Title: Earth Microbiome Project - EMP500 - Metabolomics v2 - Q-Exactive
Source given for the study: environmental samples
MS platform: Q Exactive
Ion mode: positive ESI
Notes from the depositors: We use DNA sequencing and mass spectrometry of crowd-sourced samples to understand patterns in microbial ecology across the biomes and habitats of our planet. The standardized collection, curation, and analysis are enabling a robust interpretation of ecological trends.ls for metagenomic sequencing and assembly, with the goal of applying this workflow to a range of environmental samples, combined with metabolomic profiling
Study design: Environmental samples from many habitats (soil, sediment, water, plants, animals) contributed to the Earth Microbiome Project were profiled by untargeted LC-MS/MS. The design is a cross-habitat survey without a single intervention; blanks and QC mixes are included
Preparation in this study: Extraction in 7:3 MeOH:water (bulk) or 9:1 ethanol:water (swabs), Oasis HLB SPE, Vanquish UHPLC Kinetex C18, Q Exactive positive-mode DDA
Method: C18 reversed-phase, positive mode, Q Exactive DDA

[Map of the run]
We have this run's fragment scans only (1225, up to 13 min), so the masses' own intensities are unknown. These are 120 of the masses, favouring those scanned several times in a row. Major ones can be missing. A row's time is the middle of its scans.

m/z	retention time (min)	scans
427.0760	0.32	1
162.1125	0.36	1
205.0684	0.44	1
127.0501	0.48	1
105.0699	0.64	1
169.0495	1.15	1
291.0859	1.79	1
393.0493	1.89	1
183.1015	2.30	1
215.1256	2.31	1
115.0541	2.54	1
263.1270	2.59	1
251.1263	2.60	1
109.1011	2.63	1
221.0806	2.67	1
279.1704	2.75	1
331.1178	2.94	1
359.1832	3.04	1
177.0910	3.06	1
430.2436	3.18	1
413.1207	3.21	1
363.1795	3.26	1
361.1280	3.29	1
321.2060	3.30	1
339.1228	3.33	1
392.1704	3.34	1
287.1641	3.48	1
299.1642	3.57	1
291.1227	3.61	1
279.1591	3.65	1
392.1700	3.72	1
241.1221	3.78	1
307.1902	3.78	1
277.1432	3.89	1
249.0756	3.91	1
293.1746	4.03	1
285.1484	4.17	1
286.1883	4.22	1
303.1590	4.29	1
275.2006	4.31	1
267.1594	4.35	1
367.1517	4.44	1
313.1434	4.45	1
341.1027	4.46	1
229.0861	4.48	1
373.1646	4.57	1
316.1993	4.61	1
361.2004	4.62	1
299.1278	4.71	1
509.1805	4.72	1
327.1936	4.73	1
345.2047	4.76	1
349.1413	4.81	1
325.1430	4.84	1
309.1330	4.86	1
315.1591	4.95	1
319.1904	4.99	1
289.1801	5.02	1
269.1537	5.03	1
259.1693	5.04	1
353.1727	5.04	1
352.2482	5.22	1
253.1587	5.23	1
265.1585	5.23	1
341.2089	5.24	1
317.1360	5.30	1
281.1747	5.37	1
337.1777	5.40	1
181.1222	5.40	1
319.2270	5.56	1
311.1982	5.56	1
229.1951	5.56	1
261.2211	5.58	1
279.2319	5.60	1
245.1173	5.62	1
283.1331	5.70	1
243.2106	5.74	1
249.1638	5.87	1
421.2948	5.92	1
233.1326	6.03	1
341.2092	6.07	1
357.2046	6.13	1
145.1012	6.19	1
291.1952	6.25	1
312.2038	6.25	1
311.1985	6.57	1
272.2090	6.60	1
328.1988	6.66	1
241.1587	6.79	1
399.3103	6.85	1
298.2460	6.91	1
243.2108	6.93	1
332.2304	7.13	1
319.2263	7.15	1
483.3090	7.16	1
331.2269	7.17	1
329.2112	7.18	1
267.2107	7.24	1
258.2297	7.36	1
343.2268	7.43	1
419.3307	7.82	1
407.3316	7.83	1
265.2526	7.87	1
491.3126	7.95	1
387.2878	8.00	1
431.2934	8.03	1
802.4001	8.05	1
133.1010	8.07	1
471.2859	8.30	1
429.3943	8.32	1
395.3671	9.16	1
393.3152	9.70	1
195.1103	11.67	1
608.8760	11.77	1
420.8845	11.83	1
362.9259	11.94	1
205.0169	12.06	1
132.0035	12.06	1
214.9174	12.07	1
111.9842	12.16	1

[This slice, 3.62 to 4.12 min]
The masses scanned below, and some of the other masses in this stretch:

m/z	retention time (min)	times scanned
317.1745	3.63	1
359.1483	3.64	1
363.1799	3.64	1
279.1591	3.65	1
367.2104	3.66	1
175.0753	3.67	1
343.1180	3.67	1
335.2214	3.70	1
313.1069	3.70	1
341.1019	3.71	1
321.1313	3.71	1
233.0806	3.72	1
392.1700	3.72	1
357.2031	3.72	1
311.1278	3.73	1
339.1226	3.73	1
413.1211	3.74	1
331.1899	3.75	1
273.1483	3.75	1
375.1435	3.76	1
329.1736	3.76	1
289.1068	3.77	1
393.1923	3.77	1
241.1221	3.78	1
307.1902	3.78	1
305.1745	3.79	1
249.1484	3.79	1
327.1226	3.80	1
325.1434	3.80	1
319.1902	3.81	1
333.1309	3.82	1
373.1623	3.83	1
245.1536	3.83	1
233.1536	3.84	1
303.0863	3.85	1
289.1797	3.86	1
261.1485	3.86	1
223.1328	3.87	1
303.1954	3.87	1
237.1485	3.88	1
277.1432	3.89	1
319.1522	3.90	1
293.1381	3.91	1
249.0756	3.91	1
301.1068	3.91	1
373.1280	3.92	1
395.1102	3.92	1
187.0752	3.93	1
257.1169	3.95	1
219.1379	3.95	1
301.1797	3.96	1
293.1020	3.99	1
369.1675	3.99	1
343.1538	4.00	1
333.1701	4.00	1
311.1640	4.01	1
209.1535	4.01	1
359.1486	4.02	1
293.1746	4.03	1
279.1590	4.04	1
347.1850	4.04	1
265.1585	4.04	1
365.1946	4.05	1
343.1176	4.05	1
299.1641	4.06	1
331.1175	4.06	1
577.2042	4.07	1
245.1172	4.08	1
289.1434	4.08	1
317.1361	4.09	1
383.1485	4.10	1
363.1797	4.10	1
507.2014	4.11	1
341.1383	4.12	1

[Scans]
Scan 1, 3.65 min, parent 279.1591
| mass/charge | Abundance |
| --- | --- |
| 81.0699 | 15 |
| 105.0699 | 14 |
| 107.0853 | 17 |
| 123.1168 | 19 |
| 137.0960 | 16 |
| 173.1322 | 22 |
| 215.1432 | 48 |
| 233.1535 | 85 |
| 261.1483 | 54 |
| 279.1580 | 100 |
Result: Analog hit: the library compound | CC(C(=O)O)=C1CCC2(C)CCC(O)C(C)C2C1=O | [M+H]+ | delta +12.0000 | +C. Ion C16H23O4+, neutral C16H22O4. The link is tentative.
Assigned peaks: 279.1580 precursor; 261.1483 C16H21O3+; 233.1535 C15H21O2+; 215.1432 C15H19O+; 173.1322 C13H17+; 137.0960 C9H13O+; 107.0853 C8H11+; 105.0699 C8H9+; 81.0699 C6H9+

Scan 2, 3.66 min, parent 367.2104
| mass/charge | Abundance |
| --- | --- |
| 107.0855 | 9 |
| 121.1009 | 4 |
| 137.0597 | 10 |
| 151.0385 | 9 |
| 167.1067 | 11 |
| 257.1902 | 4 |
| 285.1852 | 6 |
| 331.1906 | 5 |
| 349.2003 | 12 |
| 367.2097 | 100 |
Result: Tentative composition C20H31O6+. (p = 0.73).
Assigned peaks: 367.2097 precursor; 349.2003 C20H29O5+; 331.1906 C20H27O4+; 285.1852 C19H25O2+; 257.1902 C18H25O+; 167.1067 C10H15O2+; 151.0385 C8H7O3+; 137.0597 C8H9O2+; 107.0855 C8H11+

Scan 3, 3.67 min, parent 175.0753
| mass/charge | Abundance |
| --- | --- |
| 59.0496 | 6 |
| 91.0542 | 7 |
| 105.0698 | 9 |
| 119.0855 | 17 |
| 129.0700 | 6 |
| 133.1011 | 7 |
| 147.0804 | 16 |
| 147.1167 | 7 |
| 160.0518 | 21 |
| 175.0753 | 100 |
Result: The ion is C11H11O2+. A better scan would help confirm this. (p = 0.98).
Assigned peaks: 175.0753 precursor; 160.0518 C10H8O2+•; 147.0804 C10H11O+; 129.0700 C10H9+; 119.0855 C9H11+; 105.0698 C8H9+; 91.0542 C7H7+; 59.0496 C3H7O+

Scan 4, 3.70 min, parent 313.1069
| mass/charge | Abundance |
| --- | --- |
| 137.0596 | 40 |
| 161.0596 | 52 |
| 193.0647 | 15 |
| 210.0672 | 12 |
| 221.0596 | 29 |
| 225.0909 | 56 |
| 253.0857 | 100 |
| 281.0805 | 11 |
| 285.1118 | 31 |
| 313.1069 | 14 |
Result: The ion is C18H17O5+. (p = 1.00).
Assigned peaks: 313.1069 precursor; 285.1118 C17H17O4+; 281.0805 C17H13O4+; 253.0857 C16H13O3+; 225.0909 C15H13O2+; 221.0596 C15H9O2+; 210.0672 C14H10O2+•; 193.0647 C14H9O+; 161.0596 C10H9O2+; 137.0596 C8H9O2+

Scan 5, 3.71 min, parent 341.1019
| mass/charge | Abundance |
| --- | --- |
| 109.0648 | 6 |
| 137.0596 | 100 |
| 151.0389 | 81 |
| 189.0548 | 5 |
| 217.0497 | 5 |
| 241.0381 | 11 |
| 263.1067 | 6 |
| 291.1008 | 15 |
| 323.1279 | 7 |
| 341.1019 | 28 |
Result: The ion is C19H17O6+. (p = 1.00).
Assigned peaks: 341.1019 precursor; 263.1067 C18H15O2+; 217.0497 C12H9O4+; 189.0548 C11H9O3+; 151.0389 C8H7O3+; 137.0596 C8H9O2+; 109.0648 C7H9O+

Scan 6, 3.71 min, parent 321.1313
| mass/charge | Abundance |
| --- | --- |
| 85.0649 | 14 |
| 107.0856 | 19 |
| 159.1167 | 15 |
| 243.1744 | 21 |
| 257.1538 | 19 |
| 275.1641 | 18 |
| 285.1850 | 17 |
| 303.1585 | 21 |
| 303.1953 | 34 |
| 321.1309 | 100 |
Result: Tentative composition C15H22NaO6+. A better scan would help confirm this.

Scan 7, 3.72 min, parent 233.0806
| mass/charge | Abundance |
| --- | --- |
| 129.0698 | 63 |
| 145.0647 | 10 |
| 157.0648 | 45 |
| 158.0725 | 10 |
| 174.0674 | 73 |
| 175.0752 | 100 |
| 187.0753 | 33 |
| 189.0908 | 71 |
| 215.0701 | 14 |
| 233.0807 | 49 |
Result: The ion is C13H13O4+. (p = 1.00).
Assigned peaks: 233.0807 precursor; 215.0701 C13H11O3+; 189.0908 C12H13O2+; 187.0753 C12H11O2+; 175.0752 C11H11O2+; 174.0674 C11H10O2+•; 158.0725 C11H10O+•; 157.0648 C11H9O+; 145.0647 C10H9O+; 129.0698 C10H9+

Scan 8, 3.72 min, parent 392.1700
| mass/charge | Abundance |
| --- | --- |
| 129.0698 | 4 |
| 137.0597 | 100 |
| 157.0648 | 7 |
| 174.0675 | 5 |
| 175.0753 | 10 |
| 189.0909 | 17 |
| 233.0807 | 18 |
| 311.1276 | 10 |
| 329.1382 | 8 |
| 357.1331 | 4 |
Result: Neutral formula C20H22O7 ([M+NH4]+); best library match Nortrachelogenin, SMILES COc1cc(CC2COC(=O)C2(O)Cc2ccc(O)c(OC)c2)ccc1O. Class: Lignans, neolignans and related compounds / Furanoid lignans.
Assigned peaks: 357.1331 C20H21O6+; 329.1382 C19H21O5+; 311.1276 C19H19O4+; 233.0807 C13H13O4+; 189.0909 C12H13O2+; 175.0753 C11H11O2+; 157.0648 C11H9O+; 137.0597 C8H9O2+; 129.0698 C10H9+

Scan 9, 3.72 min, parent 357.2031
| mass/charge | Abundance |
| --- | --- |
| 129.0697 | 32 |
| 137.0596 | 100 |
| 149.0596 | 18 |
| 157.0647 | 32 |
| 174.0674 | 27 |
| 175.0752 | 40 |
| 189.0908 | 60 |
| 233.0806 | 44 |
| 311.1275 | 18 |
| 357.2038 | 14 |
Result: The ion is C20H30NaO4+. Another ion of the same compound would help confirm this. (p = 0.95).
Assigned peaks: 357.2038 precursor; 189.0908 C12H13O2+; 175.0752 C11H11O2+; 174.0674 C11H10O2+•; 157.0647 C11H9O+; 149.0596 C9H9O2+; 137.0596 C8H9O2+; 129.0697 C10H9+

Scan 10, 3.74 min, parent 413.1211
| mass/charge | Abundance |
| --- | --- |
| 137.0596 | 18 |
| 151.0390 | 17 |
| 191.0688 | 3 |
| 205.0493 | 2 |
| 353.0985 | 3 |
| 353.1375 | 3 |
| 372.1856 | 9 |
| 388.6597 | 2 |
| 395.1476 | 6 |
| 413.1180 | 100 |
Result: Small ions: 137.0596 C8H9O2+.

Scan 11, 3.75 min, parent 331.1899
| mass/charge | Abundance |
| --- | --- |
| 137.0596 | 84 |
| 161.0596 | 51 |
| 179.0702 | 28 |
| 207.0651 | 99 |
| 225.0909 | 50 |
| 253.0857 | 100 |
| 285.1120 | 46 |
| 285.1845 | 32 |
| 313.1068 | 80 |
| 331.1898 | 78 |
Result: The ion is C20H27O4+. (p = 0.98).
Structure candidates for C20H26O4 [M+H]+, most likely first: 0.10 dihydroguaiaretic acid, COc1cc(CC(C)C(C)Cc2ccc(O)c(OC)c2)ccc1O; 0.04 dimethylnordihydroguarierate acid, COc1ccc(CC(C)C(C)Cc2ccc(OC)c(O)c2)cc1O; 0.86 other
Assigned peaks: 331.1898 precursor; 285.1845 C19H25O2+; 207.0651 C11H11O4+; 179.0702 C10H11O3+; 161.0596 C10H9O2+; 137.0596 C8H9O2+

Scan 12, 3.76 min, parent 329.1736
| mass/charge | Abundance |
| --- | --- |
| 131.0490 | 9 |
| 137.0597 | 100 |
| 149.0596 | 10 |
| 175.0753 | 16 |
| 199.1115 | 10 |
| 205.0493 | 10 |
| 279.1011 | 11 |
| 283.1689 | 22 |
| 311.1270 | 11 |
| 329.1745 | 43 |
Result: Losses from the precursor: CH2O2 to 283.1689. Tentative formulas, best first: C20H25O4+, score 0.85. Under C20H25O4+: fragments: 283.1689 C19H23O2+, 205.0493 C11H9O4+, 199.1115 C14H15O+, 175.0753 C11H11O2+, 149.0596 C9H9O2+, 137.0597 C8H9O2+, 131.0490 C9H7O+.

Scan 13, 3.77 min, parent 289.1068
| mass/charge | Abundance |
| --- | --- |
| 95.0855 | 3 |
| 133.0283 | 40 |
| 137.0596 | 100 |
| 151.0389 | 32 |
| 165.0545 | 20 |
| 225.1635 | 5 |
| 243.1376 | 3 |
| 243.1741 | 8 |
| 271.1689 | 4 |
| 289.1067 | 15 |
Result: Likely formula C16H16O5 ([M+H]+, ion C16H17O5+). (p = 0.97). Likely class: Stilbenes.
Structure candidates for C16H16O5 [M+H]+, most likely first: 0.15 1,2-bis(4-hydroxy-3-methoxyphenyl)ethanone, COc1cc(CC(=O)c2ccc(O)c(OC)c2)ccc1O; 0.03 COc1ccc(C(=O)Cc2ccc(O)c(OC)c2)c(O)c1; 0.82 other
Assigned peaks: 289.1067 precursor; 165.0545 C9H9O3+; 151.0389 C8H7O3+; 137.0596 C8H9O2+; 133.0283 C8H5O2+

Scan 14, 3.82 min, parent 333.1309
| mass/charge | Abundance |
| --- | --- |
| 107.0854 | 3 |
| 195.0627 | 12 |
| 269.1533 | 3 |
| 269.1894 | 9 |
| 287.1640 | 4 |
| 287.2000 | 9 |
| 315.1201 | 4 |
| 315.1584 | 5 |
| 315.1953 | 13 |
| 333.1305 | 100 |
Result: Likely formula C16H22O6 ([M+Na]+, ion C16H22NaO6+). Another ion of the same compound would help confirm this. (p = 0.79).
Assigned peaks: 333.1305 precursor; 315.1201 C16H20NaO5+; 195.0627 C8H12NaO4+; 107.0854 C8H11+

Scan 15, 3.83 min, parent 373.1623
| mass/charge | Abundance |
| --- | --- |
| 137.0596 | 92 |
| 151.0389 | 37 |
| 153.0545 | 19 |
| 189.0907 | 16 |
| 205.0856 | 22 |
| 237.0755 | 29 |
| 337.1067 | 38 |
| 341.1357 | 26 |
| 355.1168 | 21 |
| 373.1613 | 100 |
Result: Tentative composition C19H26NaO6+. (p = 0.59).
Assigned peaks: 373.1613 precursor; 341.1357 C18H22NaO5+; 237.0755 C12H13O5+; 205.0856 C12H13O3+; 189.0907 C12H13O2+; 153.0545 C8H9O3+; 151.0389 C8H7O3+; 137.0596 C8H9O2+

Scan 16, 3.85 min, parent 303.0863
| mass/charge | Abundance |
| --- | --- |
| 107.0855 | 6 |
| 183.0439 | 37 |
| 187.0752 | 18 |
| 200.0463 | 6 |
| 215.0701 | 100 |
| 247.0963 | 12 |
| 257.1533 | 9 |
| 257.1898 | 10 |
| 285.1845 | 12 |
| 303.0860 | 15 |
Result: [M+H]+ of C16H14O6; best candidate, uncertain: COc1cc(C=O)cc(-c2cc(C=O)cc(OC)c2O)c1O. (p = 0.68).
Structure candidates for C16H14O6 [M+H]+, most likely first: 0.68 COc1cc(C=O)cc(-c2cc(C=O)cc(OC)c2O)c1O; 0.03 COc1cc(C=O)ccc1Oc1cc(C=O)cc(OC)c1O; 0.29 other
Assigned peaks: 303.0860 precursor; 247.0963 C14H15O4+; 215.0701 C13H11O3+; 187.0752 C12H11O2+; 183.0439 C12H7O2+; 107.0855 C8H11+

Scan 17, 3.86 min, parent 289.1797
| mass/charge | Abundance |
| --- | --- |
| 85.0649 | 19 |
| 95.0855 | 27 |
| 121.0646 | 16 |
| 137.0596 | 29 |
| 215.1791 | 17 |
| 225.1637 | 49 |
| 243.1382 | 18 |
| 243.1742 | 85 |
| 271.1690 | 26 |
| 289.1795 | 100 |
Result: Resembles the [M+H-H2O]+ spectrum of 7-hydroxy-1,4a-dimethyl-9-oxo-7-propan-2-yl-2,3,4,4b,5,6,10,10a-octahydrophenanthrene-1-carboxylic acid (CC(C)C1(O)C=C2C(=O)CC3C(C)(C(=O)O)CCCC3(C)C2CC1, m/z 317.2111); the precursor differs by -C2H4. That gives C18H25O3+. The formula is firmer than the structure.
Assigned peaks: 289.1795 precursor; 271.1690 C18H23O2+; 243.1742 C17H23O+; 243.1382 C16H19O2+; 225.1637 C17H21+; 215.1791 C16H23+; 121.0646 C8H9O+; 95.0855 C7H11+

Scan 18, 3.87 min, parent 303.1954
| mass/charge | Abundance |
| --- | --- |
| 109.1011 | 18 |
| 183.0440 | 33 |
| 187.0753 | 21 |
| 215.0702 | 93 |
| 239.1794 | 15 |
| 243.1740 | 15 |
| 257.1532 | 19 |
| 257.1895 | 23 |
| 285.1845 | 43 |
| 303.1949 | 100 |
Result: The ion is C19H27O3+. (p = 0.99).
Assigned peaks: 303.1949 precursor; 285.1845 C19H25O2+; 257.1895 C18H25O+; 257.1532 C17H21O2+; 243.1740 C17H23O+; 239.1794 C18H23+; 187.0753 C12H11O2+; 109.1011 C8H13+

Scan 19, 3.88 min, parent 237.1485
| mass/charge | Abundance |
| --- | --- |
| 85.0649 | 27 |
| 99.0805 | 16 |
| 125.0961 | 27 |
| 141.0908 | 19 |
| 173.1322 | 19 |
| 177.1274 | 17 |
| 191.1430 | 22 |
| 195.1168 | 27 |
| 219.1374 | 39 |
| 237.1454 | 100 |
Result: Losses from the precursor: H2O to 219.1374, CH2O2 to 191.1430, C2H4O2 to 177.1274, CH2O2 + H2O to 173.1322. Small ions: 173.1322 C13H17+, 141.0908 C8H13O2+, 125.0961 C8H13O+, 99.0805 C6H11O+, 85.0649 C5H9O+.

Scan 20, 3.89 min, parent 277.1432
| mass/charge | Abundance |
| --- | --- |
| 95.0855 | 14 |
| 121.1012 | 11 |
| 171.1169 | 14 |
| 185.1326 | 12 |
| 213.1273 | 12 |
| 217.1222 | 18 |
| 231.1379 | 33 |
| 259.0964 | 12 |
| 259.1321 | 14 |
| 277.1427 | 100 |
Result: The ion is C16H21O4+. (p = 1.00).
Assigned peaks: 277.1427 precursor; 259.1321 C16H19O3+; 231.1379 C15H19O2+; 217.1222 C14H17O2+; 213.1273 C15H17O+; 185.1326 C14H17+; 171.1169 C13H15+; 95.0855 C7H11+

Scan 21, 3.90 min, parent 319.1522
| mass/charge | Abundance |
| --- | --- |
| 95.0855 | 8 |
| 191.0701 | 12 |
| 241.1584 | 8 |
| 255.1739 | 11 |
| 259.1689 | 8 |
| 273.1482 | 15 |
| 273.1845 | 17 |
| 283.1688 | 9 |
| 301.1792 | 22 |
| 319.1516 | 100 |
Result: Tentative composition C16H24NaO5+. Another ion of the same compound would help confirm this. (p = 0.84).
Assigned peaks: 319.1516 precursor; 191.0701 C11H11O3+; 95.0855 C7H11+

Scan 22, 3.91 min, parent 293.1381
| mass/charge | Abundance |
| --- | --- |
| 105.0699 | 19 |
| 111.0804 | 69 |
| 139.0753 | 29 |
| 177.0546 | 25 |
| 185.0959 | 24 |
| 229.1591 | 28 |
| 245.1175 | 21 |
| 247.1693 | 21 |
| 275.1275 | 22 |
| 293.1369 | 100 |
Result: The ion is C16H21O5+. (p = 1.00).
Assigned peaks: 293.1369 precursor; 275.1275 C16H19O4+; 245.1175 C15H17O3+; 185.0959 C13H13O+; 177.0546 C10H9O3+; 139.0753 C8H11O2+; 111.0804 C7H11O+; 105.0699 C8H9+

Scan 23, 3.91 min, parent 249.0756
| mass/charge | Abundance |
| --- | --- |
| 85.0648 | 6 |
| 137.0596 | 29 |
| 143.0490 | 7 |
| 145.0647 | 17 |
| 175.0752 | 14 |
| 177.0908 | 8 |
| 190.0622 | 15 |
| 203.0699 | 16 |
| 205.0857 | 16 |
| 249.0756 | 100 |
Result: The ion is C13H13O5+. (p = 0.99).
Assigned peaks: 249.0756 precursor; 205.0857 C12H13O3+; 203.0699 C12H11O3+; 190.0622 C11H10O3+•; 177.0908 C11H13O2+; 175.0752 C11H11O2+; 145.0647 C10H9O+; 143.0490 C10H7O+; 137.0596 C8H9O2+; 85.0648 C5H9O+

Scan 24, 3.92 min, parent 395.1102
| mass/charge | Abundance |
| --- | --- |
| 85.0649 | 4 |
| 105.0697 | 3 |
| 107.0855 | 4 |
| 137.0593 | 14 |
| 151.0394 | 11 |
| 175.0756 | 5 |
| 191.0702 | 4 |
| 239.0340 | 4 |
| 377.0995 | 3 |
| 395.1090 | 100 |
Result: Tentative composition C20H20NaO7+. (p = 0.83).
Assigned peaks: 395.1090 precursor; 377.0995 C20H18NaO6+; 191.0702 C11H11O3+; 175.0756 C11H11O2+; 151.0394 C8H7O3+; 137.0593 C8H9O2+; 107.0855 C8H11+; 105.0697 C8H9+; 85.0649 C5H9O+

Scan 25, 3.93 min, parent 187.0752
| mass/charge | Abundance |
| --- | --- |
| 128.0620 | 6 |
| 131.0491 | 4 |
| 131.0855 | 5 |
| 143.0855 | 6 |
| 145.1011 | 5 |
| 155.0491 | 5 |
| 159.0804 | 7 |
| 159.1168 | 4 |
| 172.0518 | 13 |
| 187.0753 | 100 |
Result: The ion is C12H11O2+. (p = 1.00).
Assigned peaks: 187.0753 precursor; 172.0518 C11H8O2+•; 159.0804 C11H11O+; 155.0491 C11H7O+; 143.0855 C11H11+; 131.0491 C9H7O+; 128.0620 C10H8+•

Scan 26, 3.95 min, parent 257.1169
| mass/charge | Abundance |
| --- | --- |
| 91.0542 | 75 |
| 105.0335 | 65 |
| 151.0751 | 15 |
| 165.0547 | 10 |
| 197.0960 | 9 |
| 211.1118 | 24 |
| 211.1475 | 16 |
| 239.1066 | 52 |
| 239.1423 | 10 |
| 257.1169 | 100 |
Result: The ion is C16H17O3+. (p = 0.98).
Assigned peaks: 257.1169 precursor; 239.1066 C16H15O2+; 211.1118 C15H15O+; 197.0960 C14H13O+; 165.0547 C9H9O3+; 151.0751 C9H11O2+; 105.0335 C7H5O+; 91.0542 C7H7+

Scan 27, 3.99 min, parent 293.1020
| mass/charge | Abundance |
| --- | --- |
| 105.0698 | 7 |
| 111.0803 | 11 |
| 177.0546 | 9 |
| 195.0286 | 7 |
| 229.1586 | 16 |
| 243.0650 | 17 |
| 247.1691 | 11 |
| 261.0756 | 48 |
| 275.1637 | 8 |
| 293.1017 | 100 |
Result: The ion is C15H17O6+. (p = 0.98).
Assigned peaks: 293.1017 precursor; 261.0756 C14H13O5+; 243.0650 C14H11O4+; 195.0286 C9H7O5+; 177.0546 C10H9O3+; 111.0803 C7H11O+; 105.0698 C8H9+

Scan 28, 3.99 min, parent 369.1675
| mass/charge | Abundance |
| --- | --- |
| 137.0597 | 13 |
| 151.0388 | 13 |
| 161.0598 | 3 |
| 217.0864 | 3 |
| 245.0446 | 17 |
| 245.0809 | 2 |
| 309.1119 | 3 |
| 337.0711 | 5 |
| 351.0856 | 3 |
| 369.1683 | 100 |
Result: Tentative composition C20H26NaO5+. (p = 0.83).
Assigned peaks: 369.1683 precursor; 245.0809 C14H13O4+; 217.0864 C13H13O3+; 161.0598 C10H9O2+; 151.0388 C8H7O3+; 137.0597 C8H9O2+

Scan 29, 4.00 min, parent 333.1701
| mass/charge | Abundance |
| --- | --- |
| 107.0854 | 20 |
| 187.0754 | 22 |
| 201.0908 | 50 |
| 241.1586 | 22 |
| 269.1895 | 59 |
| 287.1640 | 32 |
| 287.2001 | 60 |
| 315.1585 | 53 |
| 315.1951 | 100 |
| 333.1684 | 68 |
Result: Tentative composition C19H25O5+. (p = 0.89).
Assigned peaks: 333.1684 precursor; 315.1585 C19H23O4+; 287.1640 C18H23O3+; 241.1586 C17H21O+; 201.0908 C13H13O2+; 187.0754 C12H11O2+; 107.0854 C8H11+

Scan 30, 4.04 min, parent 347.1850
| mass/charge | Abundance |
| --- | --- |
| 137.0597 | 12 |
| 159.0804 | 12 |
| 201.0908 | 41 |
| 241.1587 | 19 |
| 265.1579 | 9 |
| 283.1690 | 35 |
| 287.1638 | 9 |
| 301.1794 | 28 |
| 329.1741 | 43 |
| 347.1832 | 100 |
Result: The ion is C20H27O5+. (p = 0.99).
Assigned peaks: 347.1832 precursor; 329.1741 C20H25O4+; 301.1794 C19H25O3+; 287.1638 C18H23O3+; 283.1690 C19H23O2+; 265.1579 C19H21O+; 241.1587 C17H21O+; 201.0908 C13H13O2+; 159.0804 C11H11O+; 137.0597 C8H9O2+

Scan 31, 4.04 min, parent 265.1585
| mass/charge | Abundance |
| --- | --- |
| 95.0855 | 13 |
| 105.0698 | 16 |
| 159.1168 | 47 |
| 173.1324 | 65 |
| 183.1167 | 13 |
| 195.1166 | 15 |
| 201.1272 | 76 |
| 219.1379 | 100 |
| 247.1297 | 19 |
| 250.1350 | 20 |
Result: Small ions: 173.1324 C13H17+, 105.0698 C8H9+, 95.0855 C7H11+.

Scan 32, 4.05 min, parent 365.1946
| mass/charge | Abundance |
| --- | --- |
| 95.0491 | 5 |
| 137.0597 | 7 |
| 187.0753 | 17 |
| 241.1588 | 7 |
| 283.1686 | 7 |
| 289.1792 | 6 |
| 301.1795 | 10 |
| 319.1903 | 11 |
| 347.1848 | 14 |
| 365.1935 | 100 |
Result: Losses from the precursor: H2O to 347.1848, CH2O2 to 319.1903, CH2O2 + H2O to 301.1795. Tentative formulas, best first: C20H29O6+, score 0.88. If right, neutral C20H28O6, [M+H]+. Under C20H29O6+: peaks explained: 347.1848 C20H27O5+, 319.1903 C19H27O4+, 301.1795 C19H25O3+, 289.1792 C18H25O3+, 283.1686 C19H23O2+, 241.1588 C17H21O+, 187.0753 C12H11O2+, 137.0597 C8H9O2+, 95.0491 C6H7O+.

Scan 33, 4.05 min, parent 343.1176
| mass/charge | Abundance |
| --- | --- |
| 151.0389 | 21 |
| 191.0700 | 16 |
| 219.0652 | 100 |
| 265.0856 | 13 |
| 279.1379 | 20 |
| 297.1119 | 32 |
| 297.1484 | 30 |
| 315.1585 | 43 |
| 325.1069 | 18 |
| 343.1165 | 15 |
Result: Likely formula C19H18O6 ([M+H]+, ion C19H19O6+). (p = 0.84).
Structure candidates for C19H18O6 [M+H]+, most likely first: 0.19 COc1cc(C=CC(=Cc2ccc(O)c(OC)c2)C(=O)O)ccc1O; 0.09 COc1cc(C=C2CC(c3ccc(O)c(OC)c3)OC2=O)ccc1O (in silico); 0.05 5-[bis(4-hydroxy-3-methoxyphenyl)methylidene]oxolan-2-one, COc1cc(C(=C2CCC(=O)O2)c2ccc(O)c(OC)c2)ccc1O; 0.67 other
Assigned peaks: 343.1165 precursor; 325.1069 C19H17O5+; 297.1119 C18H17O4+; 265.0856 C17H13O3+; 219.0652 C12H11O4+; 191.0700 C11H11O3+; 151.0389 C8H7O3+

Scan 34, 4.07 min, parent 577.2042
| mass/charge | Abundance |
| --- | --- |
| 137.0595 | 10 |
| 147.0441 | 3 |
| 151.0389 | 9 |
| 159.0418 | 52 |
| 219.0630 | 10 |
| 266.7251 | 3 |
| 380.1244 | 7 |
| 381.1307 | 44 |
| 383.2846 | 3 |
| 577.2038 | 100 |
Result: Likely formula C30H34O10 ([M+Na]+, ion C30H34NaO10+). Another ion of the same compound would help confirm this. (p = 0.84).
Assigned peaks: 577.2038 precursor; 381.1307 C20H22NaO6+; 380.1244 C22H20O6+•; 219.0630 C10H12NaO4+; 159.0418 C8H8NaO2+; 151.0389 C8H7O3+; 147.0441 C9H7O2+; 137.0595 C8H9O2+

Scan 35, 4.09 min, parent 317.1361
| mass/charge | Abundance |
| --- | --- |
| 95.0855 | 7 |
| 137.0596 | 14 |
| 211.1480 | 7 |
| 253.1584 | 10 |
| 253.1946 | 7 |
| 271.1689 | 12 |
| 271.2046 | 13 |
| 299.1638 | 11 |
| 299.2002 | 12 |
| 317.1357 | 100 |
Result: Tentative composition C16H22NaO5+. (p = 0.58).
Assigned peaks: 317.1357 precursor; 137.0596 C8H9O2+; 95.0855 C7H11+

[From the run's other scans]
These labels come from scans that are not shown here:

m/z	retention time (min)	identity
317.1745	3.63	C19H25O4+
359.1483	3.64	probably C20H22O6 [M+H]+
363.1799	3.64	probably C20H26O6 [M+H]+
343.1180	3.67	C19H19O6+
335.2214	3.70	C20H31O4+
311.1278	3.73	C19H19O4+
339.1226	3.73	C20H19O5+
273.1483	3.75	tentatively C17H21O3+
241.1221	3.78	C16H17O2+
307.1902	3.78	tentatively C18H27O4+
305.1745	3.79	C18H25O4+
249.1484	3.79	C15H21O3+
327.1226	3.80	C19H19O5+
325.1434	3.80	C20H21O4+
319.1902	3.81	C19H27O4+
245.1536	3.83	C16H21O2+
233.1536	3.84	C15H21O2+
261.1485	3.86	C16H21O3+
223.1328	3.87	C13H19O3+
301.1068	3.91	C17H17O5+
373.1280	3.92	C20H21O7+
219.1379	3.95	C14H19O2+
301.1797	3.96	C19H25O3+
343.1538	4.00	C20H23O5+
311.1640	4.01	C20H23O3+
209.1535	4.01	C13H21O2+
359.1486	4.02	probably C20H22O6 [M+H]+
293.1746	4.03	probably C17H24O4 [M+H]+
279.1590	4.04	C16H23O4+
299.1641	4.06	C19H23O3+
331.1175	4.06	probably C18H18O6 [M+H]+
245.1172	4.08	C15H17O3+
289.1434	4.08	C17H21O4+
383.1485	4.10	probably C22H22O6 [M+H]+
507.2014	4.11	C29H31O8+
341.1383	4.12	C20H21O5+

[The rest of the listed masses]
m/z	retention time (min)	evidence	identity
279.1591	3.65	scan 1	probably C16H22O4 [M+H]+
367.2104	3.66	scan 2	tentatively C20H31O6+
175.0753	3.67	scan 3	probably C11H11O2+
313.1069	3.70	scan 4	C18H17O5+
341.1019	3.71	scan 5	C19H17O6+
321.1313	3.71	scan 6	tentatively C15H22NaO6+
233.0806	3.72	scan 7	C13H13O4+
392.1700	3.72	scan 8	putatively Nortrachelogenin, C20H22O7 [M+NH4]+
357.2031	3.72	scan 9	probably C20H30NaO4+
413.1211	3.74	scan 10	not assigned
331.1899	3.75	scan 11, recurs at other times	C20H27O4+ (perhaps background, or a peak's tail)
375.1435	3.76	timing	probably [M+H]+ of the molecule that gives 392.1700 (putatively Nortrachelogenin)
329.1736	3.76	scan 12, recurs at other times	not assigned (perhaps background, or a peak's tail)
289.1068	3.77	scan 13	probably C16H16O5 [M+H]+
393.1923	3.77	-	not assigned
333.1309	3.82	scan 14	probably C16H22O6 [M+Na]+
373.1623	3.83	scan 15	tentatively C19H26NaO6+
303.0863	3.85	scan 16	tentatively COc1cc(C=O)cc(-c2cc(C=O)cc(OC)c2O)c1O, C16H14O6 [M+H]+
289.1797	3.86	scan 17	C18H25O3+
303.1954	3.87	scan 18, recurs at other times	C19H27O3+ (perhaps background, or a peak's tail)
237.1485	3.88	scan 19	not assigned
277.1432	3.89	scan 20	C16H21O4+
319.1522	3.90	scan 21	tentatively C16H24NaO5+
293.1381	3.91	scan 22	C16H21O5+
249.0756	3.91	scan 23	C13H13O5+
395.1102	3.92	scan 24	tentatively C20H20NaO7+
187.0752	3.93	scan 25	C12H11O2+
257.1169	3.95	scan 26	C16H17O3+
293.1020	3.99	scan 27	C15H17O6+
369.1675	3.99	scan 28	tentatively C20H26NaO5+
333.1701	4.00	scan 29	tentatively C19H25O5+
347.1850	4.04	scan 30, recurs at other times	C20H27O5+ (perhaps background, or a peak's tail)
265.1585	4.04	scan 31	not assigned
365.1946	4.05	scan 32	not assigned
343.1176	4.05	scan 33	probably C19H18O6 [M+H]+
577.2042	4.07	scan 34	probably C30H34O10 [M+Na]+
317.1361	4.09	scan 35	tentatively C16H22NaO5+
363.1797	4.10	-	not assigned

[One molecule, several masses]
- At 3.72 min, 2 masses probably come from one molecule, putatively Nortrachelogenin (C20H22O7): 392.1700 [M+NH4]+ and 375.1435 [M+H]+.